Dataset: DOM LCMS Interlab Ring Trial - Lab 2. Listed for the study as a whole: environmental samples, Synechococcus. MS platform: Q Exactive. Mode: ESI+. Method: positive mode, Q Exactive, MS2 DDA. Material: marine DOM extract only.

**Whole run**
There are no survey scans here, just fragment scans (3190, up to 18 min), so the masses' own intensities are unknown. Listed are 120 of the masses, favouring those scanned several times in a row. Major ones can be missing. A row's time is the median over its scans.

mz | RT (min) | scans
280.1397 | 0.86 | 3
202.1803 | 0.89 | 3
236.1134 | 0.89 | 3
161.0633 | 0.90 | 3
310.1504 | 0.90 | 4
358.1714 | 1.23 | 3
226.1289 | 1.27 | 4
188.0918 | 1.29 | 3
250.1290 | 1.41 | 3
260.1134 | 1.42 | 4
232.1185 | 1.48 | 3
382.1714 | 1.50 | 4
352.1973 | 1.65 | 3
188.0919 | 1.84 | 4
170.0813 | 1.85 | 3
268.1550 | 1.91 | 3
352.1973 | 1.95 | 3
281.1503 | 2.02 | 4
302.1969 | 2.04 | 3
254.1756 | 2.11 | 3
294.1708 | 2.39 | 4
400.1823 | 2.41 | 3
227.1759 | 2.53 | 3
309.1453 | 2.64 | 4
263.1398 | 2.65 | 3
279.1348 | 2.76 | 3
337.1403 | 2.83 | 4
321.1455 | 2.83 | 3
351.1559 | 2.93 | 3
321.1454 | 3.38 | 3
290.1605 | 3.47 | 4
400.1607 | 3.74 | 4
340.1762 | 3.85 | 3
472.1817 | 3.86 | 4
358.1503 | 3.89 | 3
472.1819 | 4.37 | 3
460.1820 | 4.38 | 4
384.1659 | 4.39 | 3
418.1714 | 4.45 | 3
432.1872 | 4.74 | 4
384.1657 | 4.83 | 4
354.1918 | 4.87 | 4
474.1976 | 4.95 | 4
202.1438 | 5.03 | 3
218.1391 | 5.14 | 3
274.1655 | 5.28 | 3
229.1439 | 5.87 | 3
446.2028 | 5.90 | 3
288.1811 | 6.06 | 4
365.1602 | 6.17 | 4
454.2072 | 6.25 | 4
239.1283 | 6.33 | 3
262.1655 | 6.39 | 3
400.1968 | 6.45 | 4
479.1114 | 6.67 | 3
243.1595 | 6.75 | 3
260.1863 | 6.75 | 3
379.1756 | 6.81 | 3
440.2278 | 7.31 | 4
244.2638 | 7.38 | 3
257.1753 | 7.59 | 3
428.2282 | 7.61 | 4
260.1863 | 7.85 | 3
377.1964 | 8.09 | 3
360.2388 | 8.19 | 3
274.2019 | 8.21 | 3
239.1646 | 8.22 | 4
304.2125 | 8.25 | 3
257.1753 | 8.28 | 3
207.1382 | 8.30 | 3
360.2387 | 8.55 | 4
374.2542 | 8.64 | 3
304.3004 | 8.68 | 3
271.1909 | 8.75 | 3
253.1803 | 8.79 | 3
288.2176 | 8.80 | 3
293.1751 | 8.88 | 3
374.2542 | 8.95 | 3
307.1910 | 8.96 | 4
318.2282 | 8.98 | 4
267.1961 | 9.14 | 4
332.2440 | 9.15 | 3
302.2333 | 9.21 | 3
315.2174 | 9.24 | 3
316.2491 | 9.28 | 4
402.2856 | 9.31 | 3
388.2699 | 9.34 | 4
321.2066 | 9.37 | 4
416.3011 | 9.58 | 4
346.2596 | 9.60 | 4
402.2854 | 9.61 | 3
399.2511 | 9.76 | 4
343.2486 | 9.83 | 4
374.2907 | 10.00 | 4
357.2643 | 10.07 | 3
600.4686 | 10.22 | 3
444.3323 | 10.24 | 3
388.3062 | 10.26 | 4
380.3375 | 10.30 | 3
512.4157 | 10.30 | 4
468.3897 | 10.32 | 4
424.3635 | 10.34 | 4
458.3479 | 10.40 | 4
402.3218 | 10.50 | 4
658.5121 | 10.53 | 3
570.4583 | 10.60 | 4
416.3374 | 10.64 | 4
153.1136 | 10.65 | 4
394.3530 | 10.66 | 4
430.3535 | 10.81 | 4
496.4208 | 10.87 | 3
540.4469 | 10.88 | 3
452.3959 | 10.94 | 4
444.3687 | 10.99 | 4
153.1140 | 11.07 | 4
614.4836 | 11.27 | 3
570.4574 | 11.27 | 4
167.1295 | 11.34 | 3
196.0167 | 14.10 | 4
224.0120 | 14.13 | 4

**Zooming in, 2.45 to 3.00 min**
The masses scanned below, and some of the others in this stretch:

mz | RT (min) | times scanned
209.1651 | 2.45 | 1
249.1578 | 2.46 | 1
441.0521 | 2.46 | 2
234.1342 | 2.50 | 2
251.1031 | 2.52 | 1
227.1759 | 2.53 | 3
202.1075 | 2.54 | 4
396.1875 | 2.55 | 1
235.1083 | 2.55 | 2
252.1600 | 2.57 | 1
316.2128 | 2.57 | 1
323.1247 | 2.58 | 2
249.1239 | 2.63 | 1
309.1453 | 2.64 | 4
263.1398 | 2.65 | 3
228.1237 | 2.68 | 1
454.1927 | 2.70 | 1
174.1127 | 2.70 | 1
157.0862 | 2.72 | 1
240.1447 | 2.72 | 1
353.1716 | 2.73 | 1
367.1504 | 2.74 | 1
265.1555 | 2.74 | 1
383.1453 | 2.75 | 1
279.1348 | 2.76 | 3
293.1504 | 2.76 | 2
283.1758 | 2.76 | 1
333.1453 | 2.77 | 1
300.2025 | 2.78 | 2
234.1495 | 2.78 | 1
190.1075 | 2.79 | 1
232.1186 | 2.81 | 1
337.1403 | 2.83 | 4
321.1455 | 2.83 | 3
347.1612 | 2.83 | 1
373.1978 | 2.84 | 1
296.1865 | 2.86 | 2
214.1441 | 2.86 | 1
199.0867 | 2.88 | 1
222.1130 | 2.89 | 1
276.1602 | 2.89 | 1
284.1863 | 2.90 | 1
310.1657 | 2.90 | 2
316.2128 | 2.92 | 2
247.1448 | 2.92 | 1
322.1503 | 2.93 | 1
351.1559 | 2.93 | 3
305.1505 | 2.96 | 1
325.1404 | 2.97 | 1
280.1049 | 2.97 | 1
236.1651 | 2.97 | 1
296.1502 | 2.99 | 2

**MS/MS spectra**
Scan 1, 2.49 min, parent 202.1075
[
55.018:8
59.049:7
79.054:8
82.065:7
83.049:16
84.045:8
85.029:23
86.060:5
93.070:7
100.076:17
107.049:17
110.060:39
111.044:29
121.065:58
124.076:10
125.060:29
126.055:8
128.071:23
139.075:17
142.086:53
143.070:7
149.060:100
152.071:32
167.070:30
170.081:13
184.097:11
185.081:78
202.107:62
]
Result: Peaks explained: 185.081 C9H13O4+, 149.060 C9H9O2+, 142.086 C7H12NO2+, 121.065 C8H9O+. Composition C9H16NO4+; not identified further. (p = 0.97)

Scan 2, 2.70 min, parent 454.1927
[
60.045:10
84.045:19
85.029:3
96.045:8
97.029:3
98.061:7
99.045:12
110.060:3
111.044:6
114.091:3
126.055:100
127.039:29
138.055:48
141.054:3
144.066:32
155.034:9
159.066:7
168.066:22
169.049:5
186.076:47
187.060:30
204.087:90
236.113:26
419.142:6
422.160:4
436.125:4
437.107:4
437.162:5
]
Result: C18H32NO12+; most likely C18H31NO12 as [M+H]+. No structure assigned. (p = 0.99) Likely class: Organooxygen compounds.

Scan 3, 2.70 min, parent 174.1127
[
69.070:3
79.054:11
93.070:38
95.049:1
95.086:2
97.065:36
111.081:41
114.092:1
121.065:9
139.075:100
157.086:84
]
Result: C8H16NO3+; most likely C8H12O3 as [M+NH4]+. No structure assigned. (p = 0.93)

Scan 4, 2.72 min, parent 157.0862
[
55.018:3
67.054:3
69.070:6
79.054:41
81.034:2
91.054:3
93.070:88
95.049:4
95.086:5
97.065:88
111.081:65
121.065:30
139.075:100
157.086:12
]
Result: Elutes with scan 3, and together they fit one molecule, C8H12O3, as [M+NH4]+ there and [M+H]+ here. That would make the ion C8H13O3+.

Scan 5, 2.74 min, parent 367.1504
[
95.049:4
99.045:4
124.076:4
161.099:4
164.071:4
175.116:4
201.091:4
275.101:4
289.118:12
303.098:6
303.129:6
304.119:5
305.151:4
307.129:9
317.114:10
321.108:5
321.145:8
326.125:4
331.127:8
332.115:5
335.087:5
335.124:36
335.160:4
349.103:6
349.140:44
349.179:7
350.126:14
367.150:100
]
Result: Precursor loses H2O to 349.140, CH4O to 335.124, CH2O2 to 321.145, C2H4O2 to 307.129. C17H23N2O7+; most likely C17H22N2O7 as [M+H]+. No structure assigned. A better scan would help confirm this. (p = 0.74)

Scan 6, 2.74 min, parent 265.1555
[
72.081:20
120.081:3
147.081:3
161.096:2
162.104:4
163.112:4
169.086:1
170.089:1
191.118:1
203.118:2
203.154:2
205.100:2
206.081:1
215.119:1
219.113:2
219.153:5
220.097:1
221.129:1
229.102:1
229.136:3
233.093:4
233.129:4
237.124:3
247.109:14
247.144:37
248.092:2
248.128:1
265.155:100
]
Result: Fragment formulas: 247.144 C14H19N2O2+, 237.124 C12H17N2O3+, 233.129 C13H17N2O2+, 163.112 C11H15O+, 147.081 C10H11O+, 72.081 C4H10N+. Composition C14H21N2O3+; not identified further. (p = 1.00).
Structure candidates for C14H20N2O3 [M+H]+, most likely first: CC(C)C(NC(=O)CNCc1ccccc1)C(=O)O (0.05); Phenylalanylvaline, CC(C)C(NC(=O)C(N)Cc1ccccc1)C(=O)O (0.04); Valylphenylalanine, CC(C)C(N)C(=O)NC(Cc1ccccc1)C(=O)O (0.04); something else (0.87)

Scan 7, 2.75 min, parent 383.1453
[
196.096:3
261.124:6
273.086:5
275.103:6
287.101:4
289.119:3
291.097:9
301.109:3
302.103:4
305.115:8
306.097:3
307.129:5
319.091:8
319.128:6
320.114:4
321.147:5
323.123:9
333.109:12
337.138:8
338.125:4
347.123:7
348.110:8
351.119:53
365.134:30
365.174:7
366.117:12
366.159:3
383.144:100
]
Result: Fragments: 366.117 C17H20NO8+, 365.134 C17H21N2O7+, 351.119 C16H19N2O7+. C17H23N2O8+; most likely C17H22N2O8 as [M+H]+. No structure assigned. (p = 0.91)

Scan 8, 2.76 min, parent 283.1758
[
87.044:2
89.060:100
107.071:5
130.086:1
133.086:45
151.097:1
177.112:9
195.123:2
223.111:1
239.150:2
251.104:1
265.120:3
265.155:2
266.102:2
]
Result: C12H26O7, seen as [M+H]+. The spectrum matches Hexaethylene glycol, OCCOCCOCCOCCOCCOCCO (MSI level 2). A positional isomer or stereoisomer could give the same spectrum. Compound class: Organic oxygen compounds > Organooxygen compounds.

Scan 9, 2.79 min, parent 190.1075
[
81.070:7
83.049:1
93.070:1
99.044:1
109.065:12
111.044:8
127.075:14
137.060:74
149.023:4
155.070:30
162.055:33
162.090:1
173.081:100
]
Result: C8H16NO4+; most likely C8H12O4 as [M+NH4]+. No structure assigned. (p = 0.93)

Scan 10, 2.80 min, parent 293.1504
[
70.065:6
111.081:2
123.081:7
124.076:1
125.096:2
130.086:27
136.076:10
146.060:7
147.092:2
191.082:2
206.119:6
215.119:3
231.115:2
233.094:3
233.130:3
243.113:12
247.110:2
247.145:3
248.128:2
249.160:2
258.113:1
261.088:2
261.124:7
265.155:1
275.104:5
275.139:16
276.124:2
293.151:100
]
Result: Composition C15H21N2O4+; not identified further. (p = 0.99)

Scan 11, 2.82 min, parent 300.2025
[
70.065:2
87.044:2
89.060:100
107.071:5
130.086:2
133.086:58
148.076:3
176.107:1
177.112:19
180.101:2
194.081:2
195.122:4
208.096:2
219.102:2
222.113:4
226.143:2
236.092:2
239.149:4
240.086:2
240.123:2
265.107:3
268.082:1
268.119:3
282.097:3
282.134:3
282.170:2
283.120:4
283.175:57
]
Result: Elutes with scan 8, and the two masses fit one molecule, C12H26O7, as [M+H]+ there and [M+NH4]+ here. Best structure, with high confidence: Hexaethylene glycol, OCCOCCOCCOCCOCCOCCO (C12H26O7, [M+NH4]+). (p = 0.94). Likely class: Organooxygen compounds.
Structure candidates for C12H26O7 [M+NH4]+, most likely first: Hexaethylene glycol, OCCOCCOCCOCCOCCOCCO (0.94); something else (0.06)

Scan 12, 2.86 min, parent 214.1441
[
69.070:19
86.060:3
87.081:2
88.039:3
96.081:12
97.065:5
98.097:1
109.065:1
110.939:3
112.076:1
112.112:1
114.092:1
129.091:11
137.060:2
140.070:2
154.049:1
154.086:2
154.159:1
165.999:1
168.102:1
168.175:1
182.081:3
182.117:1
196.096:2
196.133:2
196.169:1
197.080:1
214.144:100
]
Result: Composition C11H20NO3+; not identified further. (p = 0.99)

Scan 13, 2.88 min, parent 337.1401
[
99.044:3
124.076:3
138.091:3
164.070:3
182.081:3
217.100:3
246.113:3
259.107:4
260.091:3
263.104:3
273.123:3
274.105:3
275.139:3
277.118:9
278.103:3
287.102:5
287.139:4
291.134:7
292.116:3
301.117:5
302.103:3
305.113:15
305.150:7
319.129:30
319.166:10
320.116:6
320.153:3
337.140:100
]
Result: Precursor loses H2O to 319.129, CH4O to 305.113, CH2O2 to 291.134, C2H4O2 to 277.118. Fragment formulas: 319.129 C16H19N2O5+, 305.113 C15H17N2O5+. Tentative composition C16H21N2O6+. (p = 0.81)

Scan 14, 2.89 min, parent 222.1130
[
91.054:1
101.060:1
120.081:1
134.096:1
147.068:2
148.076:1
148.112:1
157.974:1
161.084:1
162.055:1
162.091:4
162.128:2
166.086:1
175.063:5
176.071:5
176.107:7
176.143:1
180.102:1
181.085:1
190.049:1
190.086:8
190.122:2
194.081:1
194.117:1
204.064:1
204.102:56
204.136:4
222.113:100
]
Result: C12H16NO3+; most likely C12H15NO3 as [M+H]+. No structure assigned. (p = 0.92)

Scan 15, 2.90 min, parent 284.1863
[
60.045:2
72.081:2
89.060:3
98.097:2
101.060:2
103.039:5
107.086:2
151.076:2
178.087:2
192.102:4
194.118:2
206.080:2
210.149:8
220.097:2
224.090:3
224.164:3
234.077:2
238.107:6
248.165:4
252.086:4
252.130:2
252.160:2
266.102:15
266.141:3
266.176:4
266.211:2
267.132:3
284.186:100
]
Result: Precursor loses H2O to 266.176, CH4O to 252.160, 2 H2O to 248.165, C2H4O2 to 224.164. Assigned product ions: 266.176 C15H24NO3+, 248.165 C15H22NO2+, 210.149 C12H20NO2+, 103.039 C4H7O3+. Tentative composition C15H26NO4+.

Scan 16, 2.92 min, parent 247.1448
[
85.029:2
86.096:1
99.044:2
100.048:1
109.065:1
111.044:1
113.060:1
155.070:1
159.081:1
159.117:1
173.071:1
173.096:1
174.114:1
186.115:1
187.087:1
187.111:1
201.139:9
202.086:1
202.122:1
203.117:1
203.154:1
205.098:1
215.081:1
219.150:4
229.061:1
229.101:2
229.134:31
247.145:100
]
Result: Composition C14H19N2O2+; not identified further. (p = 0.99)

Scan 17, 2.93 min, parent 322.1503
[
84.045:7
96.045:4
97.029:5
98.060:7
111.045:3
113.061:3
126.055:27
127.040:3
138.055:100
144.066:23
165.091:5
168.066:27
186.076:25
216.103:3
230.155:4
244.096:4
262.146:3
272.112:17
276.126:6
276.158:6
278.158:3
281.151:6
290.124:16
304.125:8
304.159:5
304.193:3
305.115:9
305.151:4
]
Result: Fragment formulas: 186.076 C8H12NO4+, 168.066 C8H10NO3+, 138.055 C7H8NO2+, 126.055 C6H8NO2+. C13H24NO8+; most likely C13H23NO8 as [M+H]+. No structure assigned. (p = 0.95) Likely class: Organooxygen compounds.

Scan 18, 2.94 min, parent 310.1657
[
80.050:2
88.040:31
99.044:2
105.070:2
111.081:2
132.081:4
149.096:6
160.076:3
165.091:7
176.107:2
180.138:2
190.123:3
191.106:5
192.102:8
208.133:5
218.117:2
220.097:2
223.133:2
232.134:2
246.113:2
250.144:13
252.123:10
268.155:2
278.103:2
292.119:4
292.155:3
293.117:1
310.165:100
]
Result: Assigned product ions: 252.123 C13H18NO4+, 250.144 C14H20NO3+, 88.040 C3H6NO2+. Composition C16H24NO5+; not identified further. (p = 1.00)

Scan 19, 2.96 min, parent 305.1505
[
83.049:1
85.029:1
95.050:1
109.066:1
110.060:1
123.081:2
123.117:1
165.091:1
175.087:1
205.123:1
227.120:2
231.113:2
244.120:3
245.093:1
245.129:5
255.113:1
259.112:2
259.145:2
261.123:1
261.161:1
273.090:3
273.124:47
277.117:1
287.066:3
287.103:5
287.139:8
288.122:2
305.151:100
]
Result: Composition C16H21N2O4+; not identified further. (p = 0.99)

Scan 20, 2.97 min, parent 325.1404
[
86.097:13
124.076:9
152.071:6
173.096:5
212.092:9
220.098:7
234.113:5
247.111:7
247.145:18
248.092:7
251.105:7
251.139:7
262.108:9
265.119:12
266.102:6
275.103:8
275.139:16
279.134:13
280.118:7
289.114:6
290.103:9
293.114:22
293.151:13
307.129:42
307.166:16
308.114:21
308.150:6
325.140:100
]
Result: Composition C15H21N2O6+; not identified further. (p = 0.99)

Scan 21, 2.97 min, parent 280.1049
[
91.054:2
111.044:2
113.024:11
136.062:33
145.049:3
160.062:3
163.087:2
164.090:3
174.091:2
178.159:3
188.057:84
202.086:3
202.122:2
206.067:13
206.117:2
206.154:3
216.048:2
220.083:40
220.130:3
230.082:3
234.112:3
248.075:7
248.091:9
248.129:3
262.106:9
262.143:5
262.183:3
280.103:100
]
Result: Assigned product ions: 220.083 C9H10N5O2+, 188.057 C8H6N5O+, 136.062 C5H6N5+. C11H14N5O4+; most likely C11H13N5O4 as [M+H]+. No structure assigned. (p = 0.96). Likely class: Carboxylic acids and derivatives.
Structure candidates for C11H13N5O4 [M+H]+, most likely first: COC(=O)CC(Nc1ncnc2nc[nH]c12)C(=O)OC (in silico) (0.17); something else (0.83)

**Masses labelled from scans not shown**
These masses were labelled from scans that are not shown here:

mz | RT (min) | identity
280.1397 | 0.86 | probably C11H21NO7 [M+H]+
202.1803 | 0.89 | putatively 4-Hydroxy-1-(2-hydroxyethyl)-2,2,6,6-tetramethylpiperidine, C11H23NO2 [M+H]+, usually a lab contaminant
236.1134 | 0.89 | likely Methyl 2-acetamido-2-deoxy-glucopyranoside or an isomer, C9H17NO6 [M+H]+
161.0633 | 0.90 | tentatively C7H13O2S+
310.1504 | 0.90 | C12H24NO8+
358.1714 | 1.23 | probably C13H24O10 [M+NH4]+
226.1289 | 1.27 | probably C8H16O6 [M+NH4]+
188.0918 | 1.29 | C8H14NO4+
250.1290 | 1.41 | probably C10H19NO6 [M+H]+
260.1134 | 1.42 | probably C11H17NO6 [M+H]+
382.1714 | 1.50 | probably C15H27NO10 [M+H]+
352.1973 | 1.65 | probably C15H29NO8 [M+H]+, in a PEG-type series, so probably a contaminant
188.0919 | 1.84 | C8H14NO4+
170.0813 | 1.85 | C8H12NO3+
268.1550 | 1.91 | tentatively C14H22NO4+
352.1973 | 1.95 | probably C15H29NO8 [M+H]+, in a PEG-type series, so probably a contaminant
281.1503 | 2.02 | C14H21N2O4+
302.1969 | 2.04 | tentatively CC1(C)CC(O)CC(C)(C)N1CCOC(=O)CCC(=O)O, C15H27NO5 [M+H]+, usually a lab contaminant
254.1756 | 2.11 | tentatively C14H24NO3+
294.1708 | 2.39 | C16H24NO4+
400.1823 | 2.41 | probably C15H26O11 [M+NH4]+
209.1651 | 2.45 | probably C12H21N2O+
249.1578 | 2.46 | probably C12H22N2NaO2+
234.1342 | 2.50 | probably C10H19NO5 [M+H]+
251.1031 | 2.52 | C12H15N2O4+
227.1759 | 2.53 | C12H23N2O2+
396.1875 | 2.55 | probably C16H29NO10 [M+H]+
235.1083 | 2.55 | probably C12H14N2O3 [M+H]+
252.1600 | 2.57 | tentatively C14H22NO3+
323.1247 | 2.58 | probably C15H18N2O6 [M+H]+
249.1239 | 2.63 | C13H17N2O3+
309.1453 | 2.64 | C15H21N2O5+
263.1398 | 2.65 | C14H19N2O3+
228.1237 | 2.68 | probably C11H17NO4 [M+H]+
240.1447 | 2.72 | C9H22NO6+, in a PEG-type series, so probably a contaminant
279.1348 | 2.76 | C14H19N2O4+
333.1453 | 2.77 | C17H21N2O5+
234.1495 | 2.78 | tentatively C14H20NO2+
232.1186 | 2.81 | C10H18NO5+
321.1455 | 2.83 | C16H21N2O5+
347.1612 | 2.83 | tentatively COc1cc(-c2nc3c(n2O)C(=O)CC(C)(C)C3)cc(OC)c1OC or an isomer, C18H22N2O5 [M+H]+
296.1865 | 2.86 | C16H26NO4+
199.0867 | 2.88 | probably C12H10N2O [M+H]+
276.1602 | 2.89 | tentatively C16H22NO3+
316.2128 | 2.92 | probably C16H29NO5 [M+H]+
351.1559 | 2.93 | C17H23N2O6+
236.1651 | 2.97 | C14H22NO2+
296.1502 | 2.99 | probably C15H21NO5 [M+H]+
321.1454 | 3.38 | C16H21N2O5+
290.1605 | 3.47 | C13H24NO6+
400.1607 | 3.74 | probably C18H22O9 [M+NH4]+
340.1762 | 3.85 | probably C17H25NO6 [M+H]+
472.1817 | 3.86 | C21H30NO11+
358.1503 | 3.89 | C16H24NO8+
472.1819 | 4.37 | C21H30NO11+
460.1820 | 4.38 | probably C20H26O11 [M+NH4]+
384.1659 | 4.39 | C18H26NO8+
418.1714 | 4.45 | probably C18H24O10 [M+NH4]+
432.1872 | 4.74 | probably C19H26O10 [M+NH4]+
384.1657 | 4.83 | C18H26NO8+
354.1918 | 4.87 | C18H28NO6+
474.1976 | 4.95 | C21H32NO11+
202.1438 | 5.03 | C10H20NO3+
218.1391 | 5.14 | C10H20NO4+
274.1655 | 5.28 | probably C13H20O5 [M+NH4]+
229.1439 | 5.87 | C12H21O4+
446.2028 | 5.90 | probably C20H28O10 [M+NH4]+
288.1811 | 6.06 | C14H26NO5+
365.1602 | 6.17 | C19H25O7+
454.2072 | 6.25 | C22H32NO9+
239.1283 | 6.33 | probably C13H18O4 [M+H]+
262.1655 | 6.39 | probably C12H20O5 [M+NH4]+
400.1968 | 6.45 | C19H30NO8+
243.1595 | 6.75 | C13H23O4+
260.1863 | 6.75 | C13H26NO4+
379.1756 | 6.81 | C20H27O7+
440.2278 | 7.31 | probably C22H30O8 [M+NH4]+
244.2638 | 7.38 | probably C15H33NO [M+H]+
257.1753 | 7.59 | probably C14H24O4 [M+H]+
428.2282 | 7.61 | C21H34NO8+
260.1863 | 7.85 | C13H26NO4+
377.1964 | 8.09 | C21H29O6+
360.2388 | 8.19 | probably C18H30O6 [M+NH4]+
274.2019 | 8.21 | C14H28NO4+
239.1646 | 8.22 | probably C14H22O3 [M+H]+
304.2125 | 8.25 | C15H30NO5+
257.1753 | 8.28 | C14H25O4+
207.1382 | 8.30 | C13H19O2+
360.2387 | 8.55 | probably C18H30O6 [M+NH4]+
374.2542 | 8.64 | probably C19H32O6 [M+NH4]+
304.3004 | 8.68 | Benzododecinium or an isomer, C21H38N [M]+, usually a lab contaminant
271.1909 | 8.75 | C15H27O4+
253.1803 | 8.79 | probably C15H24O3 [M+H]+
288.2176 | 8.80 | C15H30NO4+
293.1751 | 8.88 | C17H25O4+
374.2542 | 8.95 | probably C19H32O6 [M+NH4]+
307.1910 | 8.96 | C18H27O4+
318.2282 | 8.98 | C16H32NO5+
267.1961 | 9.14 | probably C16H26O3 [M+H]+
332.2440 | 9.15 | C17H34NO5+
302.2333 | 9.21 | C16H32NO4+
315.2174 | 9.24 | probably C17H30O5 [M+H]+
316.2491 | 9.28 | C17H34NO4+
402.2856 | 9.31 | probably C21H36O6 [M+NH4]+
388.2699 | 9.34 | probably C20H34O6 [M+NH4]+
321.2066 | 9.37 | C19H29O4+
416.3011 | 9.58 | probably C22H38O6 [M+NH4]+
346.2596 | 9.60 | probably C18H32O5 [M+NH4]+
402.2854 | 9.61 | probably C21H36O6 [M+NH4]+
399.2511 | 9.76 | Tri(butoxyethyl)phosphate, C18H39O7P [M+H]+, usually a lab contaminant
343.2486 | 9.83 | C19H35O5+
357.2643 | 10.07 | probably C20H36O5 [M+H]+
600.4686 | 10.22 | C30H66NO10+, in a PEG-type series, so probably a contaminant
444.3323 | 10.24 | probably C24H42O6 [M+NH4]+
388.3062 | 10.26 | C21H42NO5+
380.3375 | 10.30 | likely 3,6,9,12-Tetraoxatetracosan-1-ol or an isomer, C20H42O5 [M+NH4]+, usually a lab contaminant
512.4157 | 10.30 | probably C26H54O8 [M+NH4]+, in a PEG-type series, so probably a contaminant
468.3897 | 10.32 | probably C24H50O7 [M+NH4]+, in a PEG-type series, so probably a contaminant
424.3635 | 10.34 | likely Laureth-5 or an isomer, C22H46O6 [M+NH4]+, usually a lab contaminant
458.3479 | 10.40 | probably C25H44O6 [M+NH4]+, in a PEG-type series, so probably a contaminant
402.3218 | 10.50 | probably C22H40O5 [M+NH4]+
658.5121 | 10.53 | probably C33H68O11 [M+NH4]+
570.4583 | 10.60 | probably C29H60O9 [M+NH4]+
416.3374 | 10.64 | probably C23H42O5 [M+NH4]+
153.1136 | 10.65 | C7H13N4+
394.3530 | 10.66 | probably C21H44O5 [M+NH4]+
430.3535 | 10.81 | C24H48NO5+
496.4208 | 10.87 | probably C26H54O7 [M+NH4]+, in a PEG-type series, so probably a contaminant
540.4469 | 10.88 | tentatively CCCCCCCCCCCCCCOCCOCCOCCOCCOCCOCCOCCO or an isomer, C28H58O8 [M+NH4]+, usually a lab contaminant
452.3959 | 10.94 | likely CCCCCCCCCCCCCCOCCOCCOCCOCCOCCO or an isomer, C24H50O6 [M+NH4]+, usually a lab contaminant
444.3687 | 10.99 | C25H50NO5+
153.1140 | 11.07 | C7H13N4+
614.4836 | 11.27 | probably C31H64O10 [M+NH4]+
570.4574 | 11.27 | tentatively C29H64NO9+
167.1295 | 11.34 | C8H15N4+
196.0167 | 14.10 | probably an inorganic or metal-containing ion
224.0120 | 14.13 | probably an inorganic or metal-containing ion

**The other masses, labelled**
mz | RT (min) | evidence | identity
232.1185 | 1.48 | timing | probably [M+H-H2O]+ of the molecule that gives 250.1290 (C10H19NO6)
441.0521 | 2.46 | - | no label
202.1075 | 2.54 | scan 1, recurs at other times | C9H16NO4+ (perhaps background, or a peak's tail)
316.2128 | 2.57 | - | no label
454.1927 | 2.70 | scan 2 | probably C18H31NO12 [M+H]+
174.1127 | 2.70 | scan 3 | probably C8H12O3 [M+NH4]+
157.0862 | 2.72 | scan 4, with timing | probably [M+H]+ of the molecule that gives 174.1127 (C8H12O3)
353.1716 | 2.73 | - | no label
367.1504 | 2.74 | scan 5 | probably C17H22N2O7 [M+H]+
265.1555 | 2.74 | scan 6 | C14H21N2O3+
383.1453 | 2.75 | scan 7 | probably C17H22N2O8 [M+H]+
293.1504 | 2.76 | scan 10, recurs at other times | C15H21N2O4+ (perhaps background, or a peak's tail)
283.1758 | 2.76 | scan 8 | putatively Hexaethylene glycol, C12H26O7 [M+H]+, usually a lab contaminant
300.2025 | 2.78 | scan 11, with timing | probably [M+NH4]+ of the molecule that gives 283.1758 (putatively Hexaethylene glycol), usually a lab contaminant
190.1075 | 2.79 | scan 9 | probably C8H12O4 [M+NH4]+
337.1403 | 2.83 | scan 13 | tentatively C16H21N2O6+
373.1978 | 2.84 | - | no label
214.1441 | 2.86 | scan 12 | C11H20NO3+
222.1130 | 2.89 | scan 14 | probably C12H15NO3 [M+H]+
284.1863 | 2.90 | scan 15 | tentatively C15H26NO4+
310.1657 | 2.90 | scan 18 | C16H24NO5+
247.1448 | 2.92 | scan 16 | C14H19N2O2+
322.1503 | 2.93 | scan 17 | probably C13H23NO8 [M+H]+
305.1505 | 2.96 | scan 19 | C16H21N2O4+
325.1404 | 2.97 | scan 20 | C15H21N2O6+
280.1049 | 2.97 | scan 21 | probably C11H13N5O4 [M+H]+
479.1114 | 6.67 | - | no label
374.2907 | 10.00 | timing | probably [M+NH4]+ of the molecule that gives 357.2643 (C20H36O5)

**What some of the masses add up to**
- At 1.41 min, 2 masses probably come from one molecule, C10H19NO6: 250.1290 [M+H]+ and 232.1185 [M+H-H2O]+.
- At 2.70 min, 2 masses probably come from one molecule, C8H12O3: 174.1127 [M+NH4]+ and 157.0862 [M+H]+.
- At 2.76 min, 2 masses probably come from one molecule, putatively Hexaethylene glycol (C12H26O7), usually a lab contaminant: 283.1758 [M+H]+ and 300.2025 [M+NH4]+.
- At 10.07 min, 2 masses probably come from one molecule, C20H36O5: 357.2643 [M+H]+ and 374.2907 [M+NH4]+.